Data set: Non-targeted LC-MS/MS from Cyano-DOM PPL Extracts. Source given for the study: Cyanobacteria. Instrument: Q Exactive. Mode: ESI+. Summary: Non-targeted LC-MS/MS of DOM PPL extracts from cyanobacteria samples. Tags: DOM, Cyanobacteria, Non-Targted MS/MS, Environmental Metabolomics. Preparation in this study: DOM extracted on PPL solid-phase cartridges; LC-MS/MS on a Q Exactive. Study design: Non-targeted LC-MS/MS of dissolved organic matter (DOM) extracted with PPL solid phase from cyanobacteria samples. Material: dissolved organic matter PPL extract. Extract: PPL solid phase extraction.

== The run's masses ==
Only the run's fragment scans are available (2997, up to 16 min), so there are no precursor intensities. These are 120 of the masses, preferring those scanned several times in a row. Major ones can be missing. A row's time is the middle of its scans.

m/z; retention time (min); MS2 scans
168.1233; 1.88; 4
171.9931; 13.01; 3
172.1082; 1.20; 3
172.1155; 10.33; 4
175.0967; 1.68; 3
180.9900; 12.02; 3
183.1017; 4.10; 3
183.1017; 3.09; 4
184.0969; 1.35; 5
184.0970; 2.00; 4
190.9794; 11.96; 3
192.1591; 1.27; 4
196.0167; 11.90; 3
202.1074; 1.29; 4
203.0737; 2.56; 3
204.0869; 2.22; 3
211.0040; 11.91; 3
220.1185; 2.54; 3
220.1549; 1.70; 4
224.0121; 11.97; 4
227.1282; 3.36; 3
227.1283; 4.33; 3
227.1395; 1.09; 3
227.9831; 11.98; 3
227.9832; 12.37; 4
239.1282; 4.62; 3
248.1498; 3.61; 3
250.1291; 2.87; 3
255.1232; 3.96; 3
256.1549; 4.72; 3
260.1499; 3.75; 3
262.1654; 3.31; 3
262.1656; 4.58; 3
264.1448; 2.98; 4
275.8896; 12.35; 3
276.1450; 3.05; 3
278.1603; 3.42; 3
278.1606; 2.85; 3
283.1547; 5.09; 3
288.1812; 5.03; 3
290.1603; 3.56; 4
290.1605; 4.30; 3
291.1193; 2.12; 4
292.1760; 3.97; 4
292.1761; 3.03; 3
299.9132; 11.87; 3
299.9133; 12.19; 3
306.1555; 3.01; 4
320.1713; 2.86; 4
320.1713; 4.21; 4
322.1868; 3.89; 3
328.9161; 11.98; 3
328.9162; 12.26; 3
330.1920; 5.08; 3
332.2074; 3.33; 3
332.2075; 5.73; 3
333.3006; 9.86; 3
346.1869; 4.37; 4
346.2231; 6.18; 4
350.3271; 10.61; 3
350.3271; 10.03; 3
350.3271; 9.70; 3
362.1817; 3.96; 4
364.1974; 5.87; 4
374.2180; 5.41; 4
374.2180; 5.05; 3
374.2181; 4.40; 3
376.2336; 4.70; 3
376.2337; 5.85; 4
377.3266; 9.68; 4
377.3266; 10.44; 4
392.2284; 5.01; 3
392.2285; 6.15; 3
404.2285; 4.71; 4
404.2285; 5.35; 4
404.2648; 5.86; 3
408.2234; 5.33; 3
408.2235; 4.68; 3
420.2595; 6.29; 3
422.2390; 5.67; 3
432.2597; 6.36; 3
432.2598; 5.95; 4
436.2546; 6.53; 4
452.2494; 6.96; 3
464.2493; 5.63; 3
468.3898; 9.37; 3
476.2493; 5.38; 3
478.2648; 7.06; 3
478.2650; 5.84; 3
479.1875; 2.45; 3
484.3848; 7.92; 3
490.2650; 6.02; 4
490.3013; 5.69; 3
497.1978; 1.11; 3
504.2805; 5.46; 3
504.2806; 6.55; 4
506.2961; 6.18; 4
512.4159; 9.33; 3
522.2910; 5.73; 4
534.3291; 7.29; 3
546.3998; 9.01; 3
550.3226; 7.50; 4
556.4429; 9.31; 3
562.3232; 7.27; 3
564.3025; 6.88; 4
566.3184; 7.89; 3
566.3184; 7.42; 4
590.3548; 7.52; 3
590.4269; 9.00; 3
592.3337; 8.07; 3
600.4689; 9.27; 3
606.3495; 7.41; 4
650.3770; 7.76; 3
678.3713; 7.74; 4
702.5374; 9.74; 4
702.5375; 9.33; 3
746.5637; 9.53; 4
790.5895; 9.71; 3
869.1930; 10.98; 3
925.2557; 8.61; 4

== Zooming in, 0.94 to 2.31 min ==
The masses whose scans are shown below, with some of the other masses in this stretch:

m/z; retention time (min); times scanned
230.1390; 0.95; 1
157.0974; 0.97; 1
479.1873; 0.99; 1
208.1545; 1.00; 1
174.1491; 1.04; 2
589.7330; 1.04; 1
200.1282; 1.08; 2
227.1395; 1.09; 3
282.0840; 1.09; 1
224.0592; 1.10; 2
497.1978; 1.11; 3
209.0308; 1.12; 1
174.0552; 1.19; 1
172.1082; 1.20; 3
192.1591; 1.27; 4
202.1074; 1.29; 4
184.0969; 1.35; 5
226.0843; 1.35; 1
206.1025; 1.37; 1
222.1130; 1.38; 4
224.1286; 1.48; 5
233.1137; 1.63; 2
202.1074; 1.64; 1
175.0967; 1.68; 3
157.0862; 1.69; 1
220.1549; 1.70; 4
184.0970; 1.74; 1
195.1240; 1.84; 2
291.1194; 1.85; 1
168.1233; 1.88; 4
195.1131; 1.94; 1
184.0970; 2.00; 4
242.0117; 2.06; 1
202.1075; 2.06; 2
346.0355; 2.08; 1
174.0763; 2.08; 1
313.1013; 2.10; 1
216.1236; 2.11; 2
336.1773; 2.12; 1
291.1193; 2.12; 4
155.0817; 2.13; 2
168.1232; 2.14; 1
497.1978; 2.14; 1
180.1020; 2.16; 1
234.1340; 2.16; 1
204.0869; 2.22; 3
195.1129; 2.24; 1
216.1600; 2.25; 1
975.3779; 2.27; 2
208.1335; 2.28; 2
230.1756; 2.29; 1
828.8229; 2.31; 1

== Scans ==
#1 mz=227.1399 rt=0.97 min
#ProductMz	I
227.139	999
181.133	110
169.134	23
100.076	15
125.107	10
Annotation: Ion C11H19N2O3+, likely [M+H]+ of C11H18N2O3; structure open. Likely class: Carboxylic acids and derivatives.
Annotated peaks: 227.139 precursor; 181.133 C10H17N2O+ (CH2O2 lost); 169.134 C9H17N2O+ (C2H2O2 lost); 125.107 C7H13N2+; 100.076 C5H10NO+

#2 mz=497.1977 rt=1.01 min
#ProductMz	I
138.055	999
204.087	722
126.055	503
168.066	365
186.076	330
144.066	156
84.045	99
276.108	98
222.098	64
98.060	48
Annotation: (NAG)(NAM)-None, C19H32N2O13, [M+H]+, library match (level 2). SMILES CC(=O)NC1C(OC2C(CO)OC(O)C(NC(C)=O)C2OC(C)C(=O)O)OC(CO)C(O)C1O. (Organic oxygen compounds > Organooxygen compounds).
Annotated peaks: 276.108 C11H18NO7+ (*C1C(CO)OC(O)C(NC(C)=O)C1OC(C)C(=O)O); 204.087 C8H14NO5+ HexNAc oxonium; 186.076 C8H12NO4+; 168.066 C8H10NO3+; 144.066 C6H10NO3+; 138.055 C7H8NO2+; 126.055 C6H8NO2+; 98.060 C5H8NO+; 84.045 C4H6NO+

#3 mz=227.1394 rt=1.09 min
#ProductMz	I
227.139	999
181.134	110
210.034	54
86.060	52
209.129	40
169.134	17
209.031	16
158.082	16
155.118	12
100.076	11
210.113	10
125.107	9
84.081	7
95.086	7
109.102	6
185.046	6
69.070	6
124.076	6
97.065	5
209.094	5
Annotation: The ion is C11H19N2O3+.
Annotated peaks: 227.139 precursor; 210.113 C11H16NO3+ (NH3 lost); 209.129 C11H17N2O2+ (H2O lost); 181.134 C10H17N2O+ (CH2O2 lost); 169.134 C9H17N2O+ (C2H2O2 lost); 158.082 C7H12NO3+ (C4H7N lost); 155.118 C8H15N2O+ (C3H4O2 lost); 125.107 C7H13N2+; 124.076 C7H10NO+; 109.102 C8H13+; 100.076 C5H10NO+; 97.065 C6H9O+; 95.086 C7H11+; 86.060 C4H8NO+; 84.081 C5H10N+; 69.070 C5H9+

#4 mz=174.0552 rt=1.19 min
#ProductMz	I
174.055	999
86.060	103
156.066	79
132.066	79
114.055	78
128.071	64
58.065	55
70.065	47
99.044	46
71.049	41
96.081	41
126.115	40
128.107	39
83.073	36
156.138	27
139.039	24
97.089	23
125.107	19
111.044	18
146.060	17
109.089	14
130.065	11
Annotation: Tentative composition C10H8NO2+.

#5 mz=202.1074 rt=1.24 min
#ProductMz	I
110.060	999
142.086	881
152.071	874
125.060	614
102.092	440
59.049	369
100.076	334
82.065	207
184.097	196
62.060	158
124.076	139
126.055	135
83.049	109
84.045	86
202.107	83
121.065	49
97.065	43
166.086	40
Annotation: The ion is C9H16NO4+.
Annotated peaks: 202.107 precursor; 184.097 C9H14NO3+ (H2O lost); 166.086 C9H12NO2+ (2 H2O lost); 152.071 C8H10NO2+; 142.086 C7H12NO2+ (C2H4O2 lost); 126.055 C6H8NO2+ (C3H8O2 lost); 125.060 C7H9O2+ (C2H7NO2 lost); 124.076 C7H10NO+ (C2H6O3 lost); 121.065 C8H9O+; 110.060 C6H8NO+ (C3H8O3 lost); 102.092 C5H12NO+; 100.076 C5H10NO+; 97.065 C6H9O+; 84.045 C4H6NO+; 83.049 C5H7O+; 82.065 C5H8N+; 62.060 C2H8NO+; 59.049 C3H7O+

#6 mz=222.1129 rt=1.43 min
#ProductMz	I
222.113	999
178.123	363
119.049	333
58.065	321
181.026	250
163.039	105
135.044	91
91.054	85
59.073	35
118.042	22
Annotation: The ion is C12H16NO3+.
Annotated peaks: 222.113 precursor; 178.123 C11H16NO+ (CO2 lost); 163.039 C9H7O3+ (C3H9N lost); 135.044 C8H7O2+ (C4H9NO lost); 119.049 C8H7O+; 91.054 C7H7+; 58.065 C3H8N+
Candidates for C12H16NO3 [M]+, with the chance of each: C[N+](C)(C)CC(=O)c1ccc(C(=O)O)cc1 (in silico): 0.09; C[N+](C)(C)C(C(=O)O)C(=O)c1ccccc1 (in silico): 0.07; something else: 0.84

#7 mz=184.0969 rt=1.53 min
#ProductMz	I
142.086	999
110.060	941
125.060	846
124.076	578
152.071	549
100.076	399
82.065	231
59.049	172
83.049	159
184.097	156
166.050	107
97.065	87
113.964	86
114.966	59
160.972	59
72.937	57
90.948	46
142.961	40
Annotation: The ion is C9H14NO3+.
Annotated peaks: 184.097 precursor; 152.071 C8H10NO2+ (CH4O lost); 142.086 C7H12NO2+ (C2H2O lost); 125.060 C7H9O2+ (C2H5NO lost); 124.076 C7H10NO+ (C2H4O2 lost); 110.060 C6H8NO+ (C3H6O2 lost); 100.076 C5H10NO+ (C4H4O2 lost); 97.065 C6H9O+ (C3H5NO2 lost); 83.049 C5H7O+; 82.065 C5H8N+; 59.049 C3H7O+

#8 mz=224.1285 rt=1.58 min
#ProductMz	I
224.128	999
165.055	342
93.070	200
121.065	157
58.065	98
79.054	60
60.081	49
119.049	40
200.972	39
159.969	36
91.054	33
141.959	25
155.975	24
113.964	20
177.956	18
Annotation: The ion is C12H18NO3+.
Annotated peaks: 224.128 precursor; 165.055 C9H9O3+ (C3H9N lost); 121.065 C8H9O+; 119.049 C8H7O+; 93.070 C7H9+; 91.054 C7H7+; 79.054 C6H7+; 60.081 C3H10N+; 58.065 C3H8N+

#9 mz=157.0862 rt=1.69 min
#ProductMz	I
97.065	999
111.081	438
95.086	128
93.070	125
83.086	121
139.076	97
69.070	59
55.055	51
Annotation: Ion C8H13O3+, likely [M+H]+ of C8H12O3; structure open.
Annotated peaks: 139.076 C8H11O2+ (H2O lost); 111.081 C7H11O+ (CH2O2 lost); 97.065 C6H9O+ (C2H4O2 lost); 95.086 C7H11+ (CH2O3 lost); 93.070 C7H9+ (CH2O2 + H2O lost); 83.086 C6H11+ (C2H2O3 lost); 69.070 C5H9+ (C3H4O3 lost); 55.055 C4H7+
Candidates for C8H12O3 [M+H]+, with the chance of each: 4-(3-oxobutyl)oxolan-2-one, CC(=O)CCC1COC(=O)C1: 0.07; 5-(3-oxobutyl)oxolan-2-one, CC(=O)CCC1CCC(=O)O1: 0.07; 5,5-dimethyl-3,3a,6,6a-tetrahydrofuro[3,2-b]furan-2-one, CC1(C)CC2OC(=O)CC2O1: 0.06; something else: 0.80

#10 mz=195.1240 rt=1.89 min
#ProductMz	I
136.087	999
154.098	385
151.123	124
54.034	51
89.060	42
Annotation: The ion is C9H15N4O+.
Annotated peaks: 154.098 C7H12N3O+ (C2H3N lost); 136.087 C7H10N3+ (C2H5NO lost); 54.034 C3H4N+

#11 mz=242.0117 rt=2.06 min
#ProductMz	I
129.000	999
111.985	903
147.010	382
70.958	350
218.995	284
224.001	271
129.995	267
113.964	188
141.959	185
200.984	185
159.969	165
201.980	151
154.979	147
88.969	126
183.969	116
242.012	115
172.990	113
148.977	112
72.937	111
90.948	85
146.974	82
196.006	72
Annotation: Mass differences fit H2O to 224.001. Ranked ion formulas (unconfirmed): C9H8NO5S+ 0.88. The first would be C9H7NO5S as [M+H]+. Assuming C9H8NO5S+: fragments: 224.001 C9H6NO4S+, 201.980 C6H4NO5S+, 200.984 C7H5O5S+, 196.006 C8H6NO3S+, 172.990 C6H5O4S+, 159.969 C4H2NO4S+, 146.974 C4H3O4S+, 141.959 C4NO3S+, 129.995 C4H4NO2S+, 129.000 C5H5O2S+, 113.964 C3NO2S+, 111.985 C4H2NOS+, 88.969 C2HO2S+. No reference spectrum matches.

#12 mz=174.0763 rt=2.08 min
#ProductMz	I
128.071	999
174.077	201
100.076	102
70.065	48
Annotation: Ion C7H12NO4+, likely [M+H]+ of C7H11NO4; structure open. Likely class: Carboxylic acids and derivatives.
Annotated peaks: 174.077 precursor; 128.071 C6H10NO2+ (CH2O2 lost); 100.076 C5H10NO+ (C2H2O3 lost); 70.065 C4H8N+

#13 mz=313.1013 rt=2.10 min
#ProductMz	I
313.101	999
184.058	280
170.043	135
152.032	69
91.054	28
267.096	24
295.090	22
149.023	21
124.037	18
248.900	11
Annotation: Ion C11H18N2NaO7+, likely [M+Na]+ of C11H18N2O7; structure open.
Annotated peaks: 313.101 precursor; 295.090 C11H16N2NaO6+ (H2O lost); 267.096 C10H16N2NaO5+ (CH2O2 lost); 184.058 C6H11NNaO4+; 170.043 C5H9NNaO4+; 152.032 C5H7NNaO3+; 149.023 C8H5O3+; 124.037 C4H7NNaO2+; 91.054 C7H7+

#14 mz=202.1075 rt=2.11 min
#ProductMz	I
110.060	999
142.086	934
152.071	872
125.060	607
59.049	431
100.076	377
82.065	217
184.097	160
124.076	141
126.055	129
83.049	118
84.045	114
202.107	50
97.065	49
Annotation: The ion is C9H16NO4+.
Annotated peaks: 202.107 precursor; 184.097 C9H14NO3+ (H2O lost); 152.071 C8H10NO2+; 142.086 C7H12NO2+ (C2H4O2 lost); 126.055 C6H8NO2+ (C3H8O2 lost); 125.060 C7H9O2+ (C2H7NO2 lost); 124.076 C7H10NO+ (C2H6O3 lost); 110.060 C6H8NO+ (C3H8O3 lost); 100.076 C5H10NO+; 97.065 C6H9O+; 84.045 C4H6NO+; 83.049 C5H7O+; 82.065 C5H8N+; 59.049 C3H7O+

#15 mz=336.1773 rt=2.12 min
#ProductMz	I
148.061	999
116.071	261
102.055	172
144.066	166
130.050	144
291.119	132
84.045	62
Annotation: Ion C13H26N3O7+, likely [M+NH4]+ of C13H22N2O7; structure open. Likely class: Carboxylic acids and derivatives.
Annotated peaks: 291.119 C11H19N2O7+ (C2H7N lost); 148.061 C5H10NO4+; 144.066 C6H10NO3+; 130.050 C5H8NO3+; 116.071 C5H10NO2+; 102.055 C4H8NO2+; 84.045 C4H6NO+

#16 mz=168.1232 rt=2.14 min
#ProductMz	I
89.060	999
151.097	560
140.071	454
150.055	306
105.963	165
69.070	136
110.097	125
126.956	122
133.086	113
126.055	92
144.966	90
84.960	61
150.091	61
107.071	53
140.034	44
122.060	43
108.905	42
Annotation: Ion C6H18NO4+, likely [M+NH4]+ of C6H14O4; structure open.
Annotated peaks: 151.097 C6H15O4+ (NH3 lost); 133.086 C6H13O3+ (H2O + NH3 lost); 107.071 C4H11O3+ (C2H7NO lost); 89.060 C4H9O2+; 69.070 C5H9+
Candidates for C6H14O4 [M+NH4]+, with the chance of each: Triethylene glycol, OCCOCCOCCO: 0.30; something else: 0.70

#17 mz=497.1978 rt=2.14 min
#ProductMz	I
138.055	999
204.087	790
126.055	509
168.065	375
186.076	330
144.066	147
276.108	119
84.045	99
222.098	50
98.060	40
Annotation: Level 2: (NAG)(NAM)-None | C19H32N2O13 | [M+H]+ | CC(OC1C(NC(C)=O)C(O)OC(CO)C1OC1OC(CO)C(O)C(O)C1NC(C)=O)C(=O)O.
Annotated peaks: 276.108 C11H18NO7+ (*C1C(CO)OC(O)C(NC(C)=O)C1OC(C)C(=O)O); 204.087 C8H14NO5+ HexNAc oxonium; 186.076 C8H12NO4+; 168.065 C8H10NO3+; 144.066 C6H10NO3+; 138.055 C7H8NO2+; 126.055 C6H8NO2+; 98.060 C5H8NO+; 84.045 C4H6NO+

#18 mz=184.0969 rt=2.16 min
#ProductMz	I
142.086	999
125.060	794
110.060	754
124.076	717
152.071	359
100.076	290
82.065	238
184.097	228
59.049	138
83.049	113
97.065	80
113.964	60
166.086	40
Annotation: The ion is C9H14NO3+. Possibly formed in the source.
Annotated peaks: 184.097 precursor; 166.086 C9H12NO2+ (H2O lost); 152.071 C8H10NO2+ (CH4O lost); 142.086 C7H12NO2+ (C2H2O lost); 125.060 C7H9O2+ (C2H5NO lost); 124.076 C7H10NO+ (C2H4O2 lost); 110.060 C6H8NO+ (C3H6O2 lost); 100.076 C5H10NO+ (C4H4O2 lost); 97.065 C6H9O+ (C3H5NO2 lost); 83.049 C5H7O+; 82.065 C5H8N+; 59.049 C3H7O+

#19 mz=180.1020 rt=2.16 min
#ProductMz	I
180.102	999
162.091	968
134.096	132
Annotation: Ion C10H14NO2+, likely [M+H]+ of C10H13NO2; structure open.
Annotated peaks: 180.102 precursor; 162.091 C10H12NO+ (H2O lost); 134.096 C9H12N+ (CH2O2 lost)
Candidates for C10H13NO2 [M+H]+, with the chance of each: fusaric acid, CCCCc1ccc(C(=O)O)nc1: 0.06; 3-(5-ethyl-2-pyridinyl)propanoic acid, CCc1ccc(CCC(=O)O)nc1: 0.04; something else: 0.90

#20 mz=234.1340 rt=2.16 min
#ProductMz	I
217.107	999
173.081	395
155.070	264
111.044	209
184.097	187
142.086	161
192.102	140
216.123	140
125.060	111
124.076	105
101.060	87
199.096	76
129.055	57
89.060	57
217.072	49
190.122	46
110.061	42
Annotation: The ion is C10H20NO5+.
Annotated peaks: 217.107 C10H17O5+ (NH3 lost); 216.123 C10H18NO4+ (H2O lost); 199.096 C10H15O4+ (H2O + NH3 lost); 184.097 C9H14NO3+; 173.081 C8H13O4+ (C2H7NO lost); 155.070 C8H11O3+; 129.055 C6H9O3+; 125.060 C7H9O2+; 111.044 C6H7O2+; 101.060 C5H9O2+; 89.060 C4H9O2+

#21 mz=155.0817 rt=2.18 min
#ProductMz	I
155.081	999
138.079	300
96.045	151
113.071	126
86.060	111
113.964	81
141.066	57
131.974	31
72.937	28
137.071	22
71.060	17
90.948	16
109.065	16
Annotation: Ion C7H11N2O2+, likely [M+H]+ of C7H10N2O2; structure open.
Annotated peaks: 155.081 precursor; 141.066 C6H9N2O2+ (CH2 lost); 138.079 C7H10N2O+•; 137.071 C7H9N2O+ (H2O lost); 113.071 C5H9N2O+ (C2H2O lost); 96.045 C5H6NO+ (C2H5NO lost); 86.060 C4H8NO+ (C3H3NO lost); 71.060 C3H7N2+ (C4H4O2 lost)

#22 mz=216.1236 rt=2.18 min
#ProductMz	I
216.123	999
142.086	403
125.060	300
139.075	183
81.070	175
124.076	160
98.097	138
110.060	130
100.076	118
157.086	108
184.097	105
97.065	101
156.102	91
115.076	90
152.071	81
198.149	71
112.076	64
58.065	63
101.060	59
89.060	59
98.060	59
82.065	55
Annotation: The ion is C10H18NO4+.
Annotated peaks: 216.123 precursor; 184.097 C9H14NO3+ (CH4O lost); 157.086 C8H13O3+ (C2H5NO lost); 156.102 C8H14NO2+ (C2H4O2 lost); 152.071 C8H10NO2+; 142.086 C7H12NO2+ (C3H6O2 lost); 139.075 C8H11O2+ (C2H7NO2 lost); 125.060 C7H9O2+ (C3H9NO2 lost); 124.076 C7H10NO+ (C3H8O3 lost); 115.076 C6H11O2+; 112.076 C6H10NO+; 110.060 C6H8NO+; 101.060 C5H9O2+; 100.076 C5H10NO+; 98.097 C6H12N+; 98.060 C5H8NO+; 97.065 C6H9O+; 89.060 C4H9O2+; 82.065 C5H8N+; 81.070 C6H9+; 58.065 C3H8N+

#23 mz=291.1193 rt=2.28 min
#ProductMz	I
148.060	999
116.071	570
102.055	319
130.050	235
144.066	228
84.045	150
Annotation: Appears at about the same time as scan 13, and together they fit one molecule, C11H18N2O7, as [M+Na]+ there and [M+H]+ here. That would make the ion C11H19N2O7+.
Annotated peaks: 148.060 C5H10NO4+; 144.066 C6H10NO3+; 130.050 C5H8NO3+; 116.071 C5H10NO2+; 102.055 C4H8NO2+; 84.045 C4H6NO+

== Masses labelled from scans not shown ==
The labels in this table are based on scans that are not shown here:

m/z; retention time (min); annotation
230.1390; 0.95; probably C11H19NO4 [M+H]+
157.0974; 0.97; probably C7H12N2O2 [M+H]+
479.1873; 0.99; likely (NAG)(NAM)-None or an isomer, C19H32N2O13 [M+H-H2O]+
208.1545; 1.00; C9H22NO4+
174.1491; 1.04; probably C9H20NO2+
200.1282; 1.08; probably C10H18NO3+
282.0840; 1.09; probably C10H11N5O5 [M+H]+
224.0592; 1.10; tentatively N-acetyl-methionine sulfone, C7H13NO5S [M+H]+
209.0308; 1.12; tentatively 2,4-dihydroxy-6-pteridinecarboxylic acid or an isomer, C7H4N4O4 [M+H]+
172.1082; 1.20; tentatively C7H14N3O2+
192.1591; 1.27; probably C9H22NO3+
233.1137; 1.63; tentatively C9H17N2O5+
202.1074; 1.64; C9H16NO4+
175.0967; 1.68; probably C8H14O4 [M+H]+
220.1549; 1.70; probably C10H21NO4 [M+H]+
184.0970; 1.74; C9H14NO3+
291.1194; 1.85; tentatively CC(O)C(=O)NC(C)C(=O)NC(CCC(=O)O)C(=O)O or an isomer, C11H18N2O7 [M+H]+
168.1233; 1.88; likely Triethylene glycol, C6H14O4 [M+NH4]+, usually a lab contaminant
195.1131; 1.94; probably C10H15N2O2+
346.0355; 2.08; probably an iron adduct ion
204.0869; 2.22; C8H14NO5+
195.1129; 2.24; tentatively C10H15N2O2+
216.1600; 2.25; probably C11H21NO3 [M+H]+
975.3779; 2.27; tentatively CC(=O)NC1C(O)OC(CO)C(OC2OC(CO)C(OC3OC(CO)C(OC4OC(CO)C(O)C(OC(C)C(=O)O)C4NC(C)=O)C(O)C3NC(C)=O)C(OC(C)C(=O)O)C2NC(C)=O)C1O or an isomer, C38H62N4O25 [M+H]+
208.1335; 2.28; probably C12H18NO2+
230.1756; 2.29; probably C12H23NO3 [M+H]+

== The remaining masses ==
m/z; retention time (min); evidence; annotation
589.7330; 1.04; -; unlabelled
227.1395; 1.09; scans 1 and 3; probably C11H18N2O3 [M+H]+
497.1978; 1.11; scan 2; putatively (NAG)(NAM)-None, C19H32N2O13 [M+H]+
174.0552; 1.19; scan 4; tentatively C10H8NO2+
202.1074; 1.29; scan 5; C9H16NO4+
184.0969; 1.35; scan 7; C9H14NO3+
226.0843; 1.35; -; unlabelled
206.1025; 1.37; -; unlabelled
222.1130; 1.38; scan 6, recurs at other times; C12H16NO3+ (perhaps background, or a peak's tail)
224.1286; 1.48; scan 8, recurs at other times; C12H18NO3+ (perhaps background, or a peak's tail)
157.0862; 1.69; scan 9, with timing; probably [M+H-H2O]+ of the molecule that gives 175.0967 (C8H14O4)
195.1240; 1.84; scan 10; C9H15N4O+
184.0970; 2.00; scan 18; C9H14NO3+
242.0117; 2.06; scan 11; unlabelled
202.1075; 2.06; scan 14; C9H16NO4+
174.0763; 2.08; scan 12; probably C7H11NO4 [M+H]+
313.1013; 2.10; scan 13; probably C11H18N2O7 [M+Na]+
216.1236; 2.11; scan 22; C10H18NO4+
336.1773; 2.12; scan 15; probably C13H22N2O7 [M+NH4]+
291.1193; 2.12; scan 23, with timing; probably [M+H]+ of the molecule that gives 313.1013 (C11H18N2O7)
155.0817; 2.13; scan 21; probably C7H10N2O2 [M+H]+
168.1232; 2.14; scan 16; probably C6H14O4 [M+NH4]+
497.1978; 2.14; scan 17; putatively (NAG)(NAM)-None, C19H32N2O13 [M+H]+
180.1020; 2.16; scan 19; probably C10H13NO2 [M+H]+
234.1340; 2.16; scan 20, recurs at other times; C10H20NO5+ (perhaps background, or a peak's tail)
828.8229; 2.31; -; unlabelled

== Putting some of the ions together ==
- At 1.68 min, 2 masses probably come from one molecule, C8H14O4: 175.0967 [M+H]+ and 157.0862 [M+H-H2O]+.
- At 2.10 min, 2 masses probably come from one molecule, C11H18N2O7: 313.1013 [M+Na]+ and 291.1193 [M+H]+.